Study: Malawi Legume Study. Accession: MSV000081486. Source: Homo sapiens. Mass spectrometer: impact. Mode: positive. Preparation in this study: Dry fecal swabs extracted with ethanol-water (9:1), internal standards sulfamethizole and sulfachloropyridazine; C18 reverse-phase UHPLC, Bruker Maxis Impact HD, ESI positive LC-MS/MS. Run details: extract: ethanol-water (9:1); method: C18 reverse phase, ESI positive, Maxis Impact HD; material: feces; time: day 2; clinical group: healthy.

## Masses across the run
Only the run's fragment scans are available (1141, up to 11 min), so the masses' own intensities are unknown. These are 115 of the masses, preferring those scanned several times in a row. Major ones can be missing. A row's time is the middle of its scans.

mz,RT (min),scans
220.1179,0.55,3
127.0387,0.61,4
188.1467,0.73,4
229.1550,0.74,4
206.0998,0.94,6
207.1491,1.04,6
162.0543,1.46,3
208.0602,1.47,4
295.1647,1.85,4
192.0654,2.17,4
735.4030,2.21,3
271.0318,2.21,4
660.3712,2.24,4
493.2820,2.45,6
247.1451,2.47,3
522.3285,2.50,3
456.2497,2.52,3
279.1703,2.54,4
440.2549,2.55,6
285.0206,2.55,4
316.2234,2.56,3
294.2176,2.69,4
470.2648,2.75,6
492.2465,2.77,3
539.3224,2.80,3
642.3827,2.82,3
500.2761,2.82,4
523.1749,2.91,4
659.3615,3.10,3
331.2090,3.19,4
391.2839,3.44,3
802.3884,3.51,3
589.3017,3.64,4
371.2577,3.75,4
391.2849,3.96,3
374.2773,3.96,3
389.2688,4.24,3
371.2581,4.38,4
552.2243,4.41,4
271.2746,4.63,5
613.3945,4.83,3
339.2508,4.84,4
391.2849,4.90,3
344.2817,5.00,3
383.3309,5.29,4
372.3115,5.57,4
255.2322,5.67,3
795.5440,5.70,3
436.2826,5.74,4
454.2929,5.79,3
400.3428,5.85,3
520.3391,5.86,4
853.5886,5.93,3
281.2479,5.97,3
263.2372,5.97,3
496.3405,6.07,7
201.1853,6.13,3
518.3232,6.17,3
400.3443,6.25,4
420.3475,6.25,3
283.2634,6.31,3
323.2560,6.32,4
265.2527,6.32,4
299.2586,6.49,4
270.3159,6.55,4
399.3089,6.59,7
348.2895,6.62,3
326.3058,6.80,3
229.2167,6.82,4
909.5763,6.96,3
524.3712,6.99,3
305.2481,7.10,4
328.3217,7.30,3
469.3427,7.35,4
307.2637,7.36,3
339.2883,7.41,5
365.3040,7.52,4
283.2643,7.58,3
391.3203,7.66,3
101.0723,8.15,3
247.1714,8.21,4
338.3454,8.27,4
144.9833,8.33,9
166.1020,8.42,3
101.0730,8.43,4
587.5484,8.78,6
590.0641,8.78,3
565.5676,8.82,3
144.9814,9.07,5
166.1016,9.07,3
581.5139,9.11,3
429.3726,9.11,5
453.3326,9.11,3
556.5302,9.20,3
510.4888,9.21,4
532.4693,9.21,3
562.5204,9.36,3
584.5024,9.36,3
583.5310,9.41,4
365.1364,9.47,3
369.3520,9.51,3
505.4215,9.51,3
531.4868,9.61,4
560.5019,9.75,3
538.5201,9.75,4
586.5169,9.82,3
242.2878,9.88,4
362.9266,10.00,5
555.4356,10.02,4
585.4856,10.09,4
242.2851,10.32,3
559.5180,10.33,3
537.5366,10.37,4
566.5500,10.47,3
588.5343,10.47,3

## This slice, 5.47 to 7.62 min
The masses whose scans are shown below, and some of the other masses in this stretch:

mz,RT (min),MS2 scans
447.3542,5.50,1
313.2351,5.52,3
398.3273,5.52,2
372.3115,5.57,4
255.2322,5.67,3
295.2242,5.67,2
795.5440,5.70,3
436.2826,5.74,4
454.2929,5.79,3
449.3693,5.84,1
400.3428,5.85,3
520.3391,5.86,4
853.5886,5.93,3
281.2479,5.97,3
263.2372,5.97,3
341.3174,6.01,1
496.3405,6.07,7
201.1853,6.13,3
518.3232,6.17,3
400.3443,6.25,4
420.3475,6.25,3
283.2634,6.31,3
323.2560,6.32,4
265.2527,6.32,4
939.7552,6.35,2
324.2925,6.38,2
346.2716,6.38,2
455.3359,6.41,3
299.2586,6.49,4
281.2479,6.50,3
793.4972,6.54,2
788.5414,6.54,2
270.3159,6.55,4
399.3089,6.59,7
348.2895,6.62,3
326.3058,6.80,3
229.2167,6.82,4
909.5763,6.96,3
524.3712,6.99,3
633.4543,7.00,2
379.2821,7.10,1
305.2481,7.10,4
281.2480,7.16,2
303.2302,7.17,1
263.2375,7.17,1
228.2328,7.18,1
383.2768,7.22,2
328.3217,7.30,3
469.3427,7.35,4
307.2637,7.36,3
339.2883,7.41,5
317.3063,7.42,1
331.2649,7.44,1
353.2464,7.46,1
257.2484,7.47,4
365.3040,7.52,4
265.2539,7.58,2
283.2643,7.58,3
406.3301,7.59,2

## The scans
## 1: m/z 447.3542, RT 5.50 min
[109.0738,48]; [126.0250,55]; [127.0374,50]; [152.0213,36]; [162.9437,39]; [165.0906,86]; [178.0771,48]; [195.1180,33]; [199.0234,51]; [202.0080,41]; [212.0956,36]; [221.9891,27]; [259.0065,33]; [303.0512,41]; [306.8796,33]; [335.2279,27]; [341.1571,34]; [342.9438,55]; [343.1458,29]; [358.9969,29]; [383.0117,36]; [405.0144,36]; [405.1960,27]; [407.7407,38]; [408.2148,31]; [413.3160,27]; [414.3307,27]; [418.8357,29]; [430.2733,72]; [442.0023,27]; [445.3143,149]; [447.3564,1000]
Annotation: Ion formula probably C25H48N2NaO3+. Another ion of the same compound would help confirm this.

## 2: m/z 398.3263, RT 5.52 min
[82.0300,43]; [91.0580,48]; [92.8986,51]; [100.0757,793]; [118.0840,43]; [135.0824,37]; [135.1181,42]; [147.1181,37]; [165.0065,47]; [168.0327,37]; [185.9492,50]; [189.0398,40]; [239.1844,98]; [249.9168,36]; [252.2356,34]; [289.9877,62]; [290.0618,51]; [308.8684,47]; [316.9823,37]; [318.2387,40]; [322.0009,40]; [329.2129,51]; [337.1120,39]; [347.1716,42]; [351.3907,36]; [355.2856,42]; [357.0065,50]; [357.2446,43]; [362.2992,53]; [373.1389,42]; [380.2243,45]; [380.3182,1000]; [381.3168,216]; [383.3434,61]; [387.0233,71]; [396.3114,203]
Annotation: The ion is C23H44NO4+. (p = 0.93).
Peaks: 82.0300: C4H4NO+; 100.0757: C5H10NO+; 135.1181: C10H15+; 355.2856: C21H39O4+ (loss of C2H5N); 380.3182: C23H42NO3+ (loss of H2O)

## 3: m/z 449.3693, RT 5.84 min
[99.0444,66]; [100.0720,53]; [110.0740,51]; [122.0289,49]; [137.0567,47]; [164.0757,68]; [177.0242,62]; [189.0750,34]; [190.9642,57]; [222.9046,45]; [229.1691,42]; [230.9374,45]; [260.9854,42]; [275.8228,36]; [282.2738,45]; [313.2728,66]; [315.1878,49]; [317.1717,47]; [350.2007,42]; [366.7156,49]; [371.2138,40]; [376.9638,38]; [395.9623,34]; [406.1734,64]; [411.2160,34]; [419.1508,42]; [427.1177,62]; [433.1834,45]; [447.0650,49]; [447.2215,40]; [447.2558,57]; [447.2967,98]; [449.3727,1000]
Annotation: Ion formula probably C25H50N2NaO3+. Another ion of the same compound would help confirm this.

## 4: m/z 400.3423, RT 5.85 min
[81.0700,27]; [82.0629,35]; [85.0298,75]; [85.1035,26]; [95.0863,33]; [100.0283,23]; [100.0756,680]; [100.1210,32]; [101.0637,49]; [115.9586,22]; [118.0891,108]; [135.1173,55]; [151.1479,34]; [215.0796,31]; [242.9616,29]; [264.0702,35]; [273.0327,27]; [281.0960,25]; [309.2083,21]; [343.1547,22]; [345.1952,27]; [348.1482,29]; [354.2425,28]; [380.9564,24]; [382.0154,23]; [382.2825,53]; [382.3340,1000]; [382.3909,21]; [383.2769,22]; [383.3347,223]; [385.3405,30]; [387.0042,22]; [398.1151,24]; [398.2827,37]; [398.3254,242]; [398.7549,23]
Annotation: The ion is C23H46NO4+. A better scan would help confirm this. (p = 0.98).
Peaks: 100.0756: C5H10NO+; 135.1173: C10H15+; 382.3340: C23H44NO3+ (loss of H2O)

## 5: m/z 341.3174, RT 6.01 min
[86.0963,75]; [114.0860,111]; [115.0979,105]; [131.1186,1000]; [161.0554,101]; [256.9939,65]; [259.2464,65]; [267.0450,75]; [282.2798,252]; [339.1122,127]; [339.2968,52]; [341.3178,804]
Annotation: Likely formula C20H40N2O2 ([M+H]+, ion C20H41N2O2+). (p = 0.75).
Peaks: 86.0963: C5H12N+; 131.1186: C6H15N2O+; 282.2798: C18H36NO+ (loss of C2H5NO); 341.3178: C20H41N2O2+ precursor

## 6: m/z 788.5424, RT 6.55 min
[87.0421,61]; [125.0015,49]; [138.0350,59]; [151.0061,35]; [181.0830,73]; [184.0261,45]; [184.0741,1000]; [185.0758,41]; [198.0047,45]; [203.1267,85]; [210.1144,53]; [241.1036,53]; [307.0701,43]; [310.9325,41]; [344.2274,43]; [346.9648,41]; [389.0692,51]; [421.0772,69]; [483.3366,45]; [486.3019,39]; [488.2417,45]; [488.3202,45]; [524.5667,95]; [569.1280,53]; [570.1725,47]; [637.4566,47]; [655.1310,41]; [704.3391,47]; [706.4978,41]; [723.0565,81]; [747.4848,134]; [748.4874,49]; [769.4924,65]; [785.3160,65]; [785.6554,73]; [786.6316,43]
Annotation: The ion is C42H79NO10P+. (p = 0.94). Class: Glycerophospholipids.
Peaks: 184.0741: C5H15NO4P+; 198.0047: C7H4NO6+; 203.1267: C10H19O4+; 488.2417: C23H39NO8P+; 637.4566: C37H66O6P+; 706.4978: C37H73NO9P+ (loss of C5H6O)

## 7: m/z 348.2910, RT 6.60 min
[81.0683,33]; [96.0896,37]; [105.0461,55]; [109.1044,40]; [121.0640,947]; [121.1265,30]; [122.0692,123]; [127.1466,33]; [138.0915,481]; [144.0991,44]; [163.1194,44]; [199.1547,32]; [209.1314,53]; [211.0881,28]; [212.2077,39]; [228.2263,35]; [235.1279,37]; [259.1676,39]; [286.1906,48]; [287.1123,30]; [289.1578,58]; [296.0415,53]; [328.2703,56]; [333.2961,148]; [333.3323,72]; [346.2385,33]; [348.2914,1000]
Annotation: The ion is C22H38NO2+. (p = 1.00). Class: Phenols.
Peaks: 121.0640: C8H9O+; 138.0915: C8H12NO+; 348.2914: C22H38NO2+ precursor

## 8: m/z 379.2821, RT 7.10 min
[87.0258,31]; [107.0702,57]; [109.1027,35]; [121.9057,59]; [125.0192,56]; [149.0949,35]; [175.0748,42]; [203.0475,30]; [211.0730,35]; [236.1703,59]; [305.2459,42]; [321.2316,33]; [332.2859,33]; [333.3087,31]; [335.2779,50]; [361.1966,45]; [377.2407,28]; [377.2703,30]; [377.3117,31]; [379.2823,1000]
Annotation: Ion formula probably C23H39O4+. A better scan would help confirm this.

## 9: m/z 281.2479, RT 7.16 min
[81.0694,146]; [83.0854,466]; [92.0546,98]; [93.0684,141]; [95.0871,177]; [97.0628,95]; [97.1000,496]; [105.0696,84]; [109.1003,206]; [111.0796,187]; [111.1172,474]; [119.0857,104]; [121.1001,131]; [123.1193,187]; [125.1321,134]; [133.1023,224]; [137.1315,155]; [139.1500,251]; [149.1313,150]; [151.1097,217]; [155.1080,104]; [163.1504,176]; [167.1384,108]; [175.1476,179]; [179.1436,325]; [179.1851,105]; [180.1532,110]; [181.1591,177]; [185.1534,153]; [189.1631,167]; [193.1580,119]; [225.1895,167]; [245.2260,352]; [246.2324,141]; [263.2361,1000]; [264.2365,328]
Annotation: Likely formula C18H32O2 ([M+H]+, ion C18H33O2+). (p = 0.81). Class: Fatty Acyls.
Peaks: 81.0694: C6H9+; 83.0854: C6H11+; 97.1000: C7H13+; 105.0696: C8H9+; 109.1003: C8H13+; 111.0796: C7H11O+; 111.1172: C8H15+; 119.0857: C9H11+; 121.1001: C9H13+; 125.1321: C9H17+; 133.1023: C10H13+; 137.1315: C10H17+; 149.1313: C11H17+; 155.1080: C9H15O2+; 179.1436: C12H19O+; 181.1591: C12H21O+; 185.1534: C11H21O2+ (loss of C7H12); 193.1580: C13H21O+ (loss of C5H12O); 245.2260: C18H29+ (loss of 2 H2O); 263.2361: C18H31O+ (loss of H2O)

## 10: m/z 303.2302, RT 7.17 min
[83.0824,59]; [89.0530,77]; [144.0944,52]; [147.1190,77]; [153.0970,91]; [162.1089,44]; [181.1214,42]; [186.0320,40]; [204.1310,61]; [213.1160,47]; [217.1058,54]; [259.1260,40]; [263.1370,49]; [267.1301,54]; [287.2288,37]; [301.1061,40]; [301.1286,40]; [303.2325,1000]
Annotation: Comes out with scan 9, and together they fit one molecule, C18H32O2, as [M+H]+ there and [M+Na]+ here. Without that clue: Ion formula probably C20H31O2+. A better scan would help confirm this.

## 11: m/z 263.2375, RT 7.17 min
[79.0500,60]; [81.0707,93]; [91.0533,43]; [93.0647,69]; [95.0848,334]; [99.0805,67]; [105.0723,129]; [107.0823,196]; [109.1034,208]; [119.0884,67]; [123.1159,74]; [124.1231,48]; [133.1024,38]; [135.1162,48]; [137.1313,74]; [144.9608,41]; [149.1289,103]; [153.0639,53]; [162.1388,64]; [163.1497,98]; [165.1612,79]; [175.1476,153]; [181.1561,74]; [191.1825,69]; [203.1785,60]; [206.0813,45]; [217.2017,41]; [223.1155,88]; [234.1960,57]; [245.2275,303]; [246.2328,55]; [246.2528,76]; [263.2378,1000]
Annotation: Comes out with scan 9, and the two masses fit one molecule, C18H32O2, as [M+H]+ there and [M+H-H2O]+ here. The ion is then C18H31O+.

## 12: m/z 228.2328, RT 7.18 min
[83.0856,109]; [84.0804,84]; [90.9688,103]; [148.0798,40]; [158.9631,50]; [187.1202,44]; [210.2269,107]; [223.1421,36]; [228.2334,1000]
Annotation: Ion formula probably C14H30NO+.

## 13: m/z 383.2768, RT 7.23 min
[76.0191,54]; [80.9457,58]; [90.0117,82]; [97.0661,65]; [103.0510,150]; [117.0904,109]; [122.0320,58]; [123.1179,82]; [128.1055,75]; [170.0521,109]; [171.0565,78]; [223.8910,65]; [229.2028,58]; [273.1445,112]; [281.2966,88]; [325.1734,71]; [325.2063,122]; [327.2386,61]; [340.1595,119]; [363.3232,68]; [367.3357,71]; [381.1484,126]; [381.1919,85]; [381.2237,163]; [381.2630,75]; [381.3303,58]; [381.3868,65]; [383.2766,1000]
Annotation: Ion formula probably C22H39O5+. A better scan would help confirm this.

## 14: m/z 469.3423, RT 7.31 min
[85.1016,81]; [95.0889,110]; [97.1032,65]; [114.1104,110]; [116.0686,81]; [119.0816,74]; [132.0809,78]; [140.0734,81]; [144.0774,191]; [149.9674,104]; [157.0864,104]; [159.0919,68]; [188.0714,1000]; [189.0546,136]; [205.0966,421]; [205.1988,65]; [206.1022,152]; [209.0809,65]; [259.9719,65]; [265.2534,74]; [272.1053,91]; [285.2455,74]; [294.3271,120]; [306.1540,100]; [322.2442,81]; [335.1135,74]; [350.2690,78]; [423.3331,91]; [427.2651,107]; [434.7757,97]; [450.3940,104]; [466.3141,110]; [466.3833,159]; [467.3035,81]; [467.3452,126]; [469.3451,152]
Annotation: Likely formula C29H44N2O3 ([M+H]+, ion C29H45N2O3+). (p = 0.79). Class: Carboxylic acids and derivatives.
Peaks: 85.1016: C6H13+; 119.0816: C4H11N2O2+; 132.0809: C9H10N+; 157.0864: C8H13O3+; 159.0919: C10H11N2+; 188.0714: C11H10NO2+; 189.0546: C11H9O3+; 205.0966: C11H13N2O2+; 265.2534: C18H33O+; 350.2690: C21H36NO3+; 469.3451: C29H45N2O3+ precursor

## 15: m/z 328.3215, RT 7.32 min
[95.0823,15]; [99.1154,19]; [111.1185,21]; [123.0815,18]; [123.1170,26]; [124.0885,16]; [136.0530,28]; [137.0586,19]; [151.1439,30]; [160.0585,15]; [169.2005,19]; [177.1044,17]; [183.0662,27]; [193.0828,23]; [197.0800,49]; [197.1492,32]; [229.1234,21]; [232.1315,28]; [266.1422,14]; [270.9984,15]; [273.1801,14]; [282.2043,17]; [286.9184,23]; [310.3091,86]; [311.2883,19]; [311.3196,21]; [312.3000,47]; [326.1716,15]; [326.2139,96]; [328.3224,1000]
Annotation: The ion is C20H42NO2+.

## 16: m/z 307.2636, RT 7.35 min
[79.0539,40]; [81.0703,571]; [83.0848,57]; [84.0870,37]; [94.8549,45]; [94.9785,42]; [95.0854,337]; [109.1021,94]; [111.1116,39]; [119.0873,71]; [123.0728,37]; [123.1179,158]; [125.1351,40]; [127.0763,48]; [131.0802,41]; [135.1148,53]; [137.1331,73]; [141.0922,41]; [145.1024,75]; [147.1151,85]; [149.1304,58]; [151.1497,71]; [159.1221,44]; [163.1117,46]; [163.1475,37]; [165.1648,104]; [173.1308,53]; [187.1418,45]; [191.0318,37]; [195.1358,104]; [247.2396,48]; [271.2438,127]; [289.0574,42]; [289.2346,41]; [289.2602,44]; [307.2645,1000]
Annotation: Tentatively the lipid FA 20:3 (C20H34O2, [M+H]+). (p = 0.54).
Peaks: 79.0539: C6H7+; 81.0703: C6H9+; 83.0848: C6H11+; 95.0854: C7H11+; 109.1021: C8H13+; 123.1179: C9H15+; 127.0763: C7H11O2+; 137.1331: C10H17+; 141.0922: C8H13O2+; 145.1024: C11H13+; 163.1117: C11H15O+; 163.1475: C12H19+; 165.1648: C12H21+; 271.2438: C20H31+ (loss of 2 H2O); 307.2645: C20H35O2+ precursor

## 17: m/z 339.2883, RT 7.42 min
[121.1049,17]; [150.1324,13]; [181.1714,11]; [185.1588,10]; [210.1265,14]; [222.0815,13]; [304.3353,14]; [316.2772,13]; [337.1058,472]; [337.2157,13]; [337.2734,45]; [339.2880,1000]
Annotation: Ion formula probably C21H39O3+. A better scan would help confirm this.

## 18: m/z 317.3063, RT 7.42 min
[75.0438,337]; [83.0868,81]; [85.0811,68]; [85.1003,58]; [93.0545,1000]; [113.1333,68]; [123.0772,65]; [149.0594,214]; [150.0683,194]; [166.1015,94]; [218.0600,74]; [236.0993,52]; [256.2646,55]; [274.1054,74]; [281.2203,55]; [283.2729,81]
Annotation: Likely formula C19H40O3 ([M+H]+, ion C19H41O3+). (p = 0.94).
Peaks: 75.0438: C3H7O2+; 83.0868: C6H11+; 85.1003: C6H13+; 93.0545: C3H9O3+; 113.1333: C8H17+

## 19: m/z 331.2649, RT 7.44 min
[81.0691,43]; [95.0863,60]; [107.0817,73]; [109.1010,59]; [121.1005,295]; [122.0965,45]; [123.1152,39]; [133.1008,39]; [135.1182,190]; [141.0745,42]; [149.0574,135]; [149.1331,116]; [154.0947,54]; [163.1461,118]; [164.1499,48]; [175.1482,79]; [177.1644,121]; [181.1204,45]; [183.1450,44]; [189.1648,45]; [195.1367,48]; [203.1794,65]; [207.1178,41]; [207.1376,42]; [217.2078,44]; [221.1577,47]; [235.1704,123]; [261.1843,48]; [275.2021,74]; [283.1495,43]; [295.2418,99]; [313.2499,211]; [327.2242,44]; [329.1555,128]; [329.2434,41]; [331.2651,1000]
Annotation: Tentatively the lipid FA 22:5 (C22H34O2, [M+H]+). (p = 0.67).
Peaks: 81.0691: C6H9+; 95.0863: C7H11+; 109.1010: C8H13+; 121.1005: C9H13+; 133.1008: C10H13+; 135.1182: C10H15+; 149.1331: C11H17+; 175.1482: C13H19+; 177.1644: C13H21+; 189.1648: C14H21+; 195.1367: C12H19O2+; 203.1794: C15H23+; 207.1376: C13H19O2+; 235.1704: C15H23O2+ (loss of C7H12); 261.1843: C17H25O2+ (loss of C5H10); 275.2021: C18H27O2+ (loss of C4H8); 295.2418: C22H31+ (loss of 2 H2O); 331.2651: C22H35O2+ precursor

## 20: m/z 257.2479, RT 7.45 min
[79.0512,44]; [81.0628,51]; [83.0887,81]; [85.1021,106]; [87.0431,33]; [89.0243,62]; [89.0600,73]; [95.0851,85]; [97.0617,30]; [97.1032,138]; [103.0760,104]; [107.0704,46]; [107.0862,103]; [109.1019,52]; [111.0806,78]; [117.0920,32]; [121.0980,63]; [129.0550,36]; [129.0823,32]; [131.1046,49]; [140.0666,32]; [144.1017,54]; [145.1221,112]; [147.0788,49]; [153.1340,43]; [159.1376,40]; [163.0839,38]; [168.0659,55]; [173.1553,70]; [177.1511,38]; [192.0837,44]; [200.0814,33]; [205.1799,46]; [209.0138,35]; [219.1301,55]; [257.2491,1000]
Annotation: The ion is C16H33O2+.

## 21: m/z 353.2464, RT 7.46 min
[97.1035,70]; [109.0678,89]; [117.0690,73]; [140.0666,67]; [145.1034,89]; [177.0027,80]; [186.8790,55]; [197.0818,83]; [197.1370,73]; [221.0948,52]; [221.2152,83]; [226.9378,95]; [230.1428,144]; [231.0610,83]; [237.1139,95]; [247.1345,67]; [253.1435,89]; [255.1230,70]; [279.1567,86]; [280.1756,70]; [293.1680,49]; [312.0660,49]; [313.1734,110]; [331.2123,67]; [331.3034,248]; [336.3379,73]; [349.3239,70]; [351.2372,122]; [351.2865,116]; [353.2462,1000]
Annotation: Comes out with scan 19, and the two masses fit one molecule, C22H34O2, as [M+H]+ there and [M+Na]+ here. That would make the ion C22H34NaO2+.

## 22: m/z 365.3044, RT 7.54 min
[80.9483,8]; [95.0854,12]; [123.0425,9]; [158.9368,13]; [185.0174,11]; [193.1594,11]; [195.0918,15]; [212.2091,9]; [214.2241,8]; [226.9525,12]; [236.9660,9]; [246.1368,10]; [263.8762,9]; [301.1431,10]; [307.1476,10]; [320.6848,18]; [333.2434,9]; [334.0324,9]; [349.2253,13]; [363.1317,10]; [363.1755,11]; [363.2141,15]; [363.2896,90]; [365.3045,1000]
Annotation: Ion formula probably C23H41O3+. A better scan would help confirm this.

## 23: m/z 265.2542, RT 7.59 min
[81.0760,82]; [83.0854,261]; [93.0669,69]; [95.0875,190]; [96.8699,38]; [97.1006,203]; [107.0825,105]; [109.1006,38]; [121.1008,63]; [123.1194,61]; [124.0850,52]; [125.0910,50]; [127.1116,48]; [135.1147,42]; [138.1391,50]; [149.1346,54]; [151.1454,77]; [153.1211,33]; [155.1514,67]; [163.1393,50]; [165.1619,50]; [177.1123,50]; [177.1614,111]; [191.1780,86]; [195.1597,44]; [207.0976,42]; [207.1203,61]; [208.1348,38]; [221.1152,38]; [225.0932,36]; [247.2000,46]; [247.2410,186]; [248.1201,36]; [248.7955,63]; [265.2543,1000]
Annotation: The ion is C18H33O+.

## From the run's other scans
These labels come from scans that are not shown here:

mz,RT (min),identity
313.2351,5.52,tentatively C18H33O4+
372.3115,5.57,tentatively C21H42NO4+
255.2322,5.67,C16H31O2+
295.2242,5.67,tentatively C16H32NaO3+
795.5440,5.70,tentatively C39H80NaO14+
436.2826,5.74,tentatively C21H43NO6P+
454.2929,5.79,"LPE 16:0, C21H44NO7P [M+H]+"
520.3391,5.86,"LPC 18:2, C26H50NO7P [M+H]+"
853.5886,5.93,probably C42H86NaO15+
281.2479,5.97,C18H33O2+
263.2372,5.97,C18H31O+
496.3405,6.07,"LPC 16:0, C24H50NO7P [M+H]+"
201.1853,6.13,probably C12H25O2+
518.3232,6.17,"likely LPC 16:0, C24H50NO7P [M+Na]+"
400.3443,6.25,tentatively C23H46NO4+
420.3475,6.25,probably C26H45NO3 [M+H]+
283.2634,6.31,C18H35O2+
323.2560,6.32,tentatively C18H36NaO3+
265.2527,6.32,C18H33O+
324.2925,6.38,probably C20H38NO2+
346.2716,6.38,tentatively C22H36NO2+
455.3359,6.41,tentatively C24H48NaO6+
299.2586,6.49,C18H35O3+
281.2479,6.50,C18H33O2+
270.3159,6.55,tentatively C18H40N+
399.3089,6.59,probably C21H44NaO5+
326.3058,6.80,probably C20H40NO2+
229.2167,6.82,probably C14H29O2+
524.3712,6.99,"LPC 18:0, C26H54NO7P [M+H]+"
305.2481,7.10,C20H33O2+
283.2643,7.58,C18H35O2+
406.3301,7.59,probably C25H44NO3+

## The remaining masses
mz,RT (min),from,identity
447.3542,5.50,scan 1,tentatively C25H48N2NaO3+
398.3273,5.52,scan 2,C23H44NO4+
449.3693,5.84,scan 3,tentatively C25H50N2NaO3+
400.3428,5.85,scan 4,probably C23H46NO4+
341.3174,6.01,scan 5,probably C20H40N2O2 [M+H]+
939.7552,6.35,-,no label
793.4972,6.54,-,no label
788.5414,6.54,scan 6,C42H79NO10P+
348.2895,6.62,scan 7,C22H38NO2+
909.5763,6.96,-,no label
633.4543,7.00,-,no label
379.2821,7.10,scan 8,tentatively C23H39O4+
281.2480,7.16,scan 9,probably C18H32O2 [M+H]+
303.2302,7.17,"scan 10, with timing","tentatively C20H31O2+, though it may just be [M+Na]+ of the molecule that gives 281.2480 (C18H32O2)"
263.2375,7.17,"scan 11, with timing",probably [M+H-H2O]+ of the molecule that gives 281.2480 (C18H32O2)
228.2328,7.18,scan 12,tentatively C14H30NO+
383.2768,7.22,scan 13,tentatively C22H39O5+
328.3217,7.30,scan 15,probably C20H42NO2+
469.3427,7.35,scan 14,probably C29H44N2O3 [M+H]+
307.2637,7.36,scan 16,"tentatively FA 20:3, C20H34O2 [M+H]+"
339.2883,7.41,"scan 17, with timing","tentatively C21H39O3+, though it may just be [M+Na]+ of the molecule that gives 317.3063 (C19H40O3)"
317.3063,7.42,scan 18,probably C19H40O3 [M+H]+
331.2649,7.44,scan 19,"tentatively FA 22:5, C22H34O2 [M+H]+"
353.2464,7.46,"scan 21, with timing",probably [M+Na]+ of the molecule that gives 331.2649 (tentatively FA 22:5)
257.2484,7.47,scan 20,probably C16H33O2+
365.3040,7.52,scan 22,tentatively C23H41O3+
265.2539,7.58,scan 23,probably C18H33O+

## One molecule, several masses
- At 7.16 min, 2 masses probably come from one molecule, C18H32O2: 281.2480 [M+H]+ and 263.2375 [M+H-H2O]+.
- At 7.44 min, 2 masses probably come from one molecule, tentatively FA 22:5 (C22H34O2): 331.2649 [M+H]+ and 353.2464 [M+Na]+.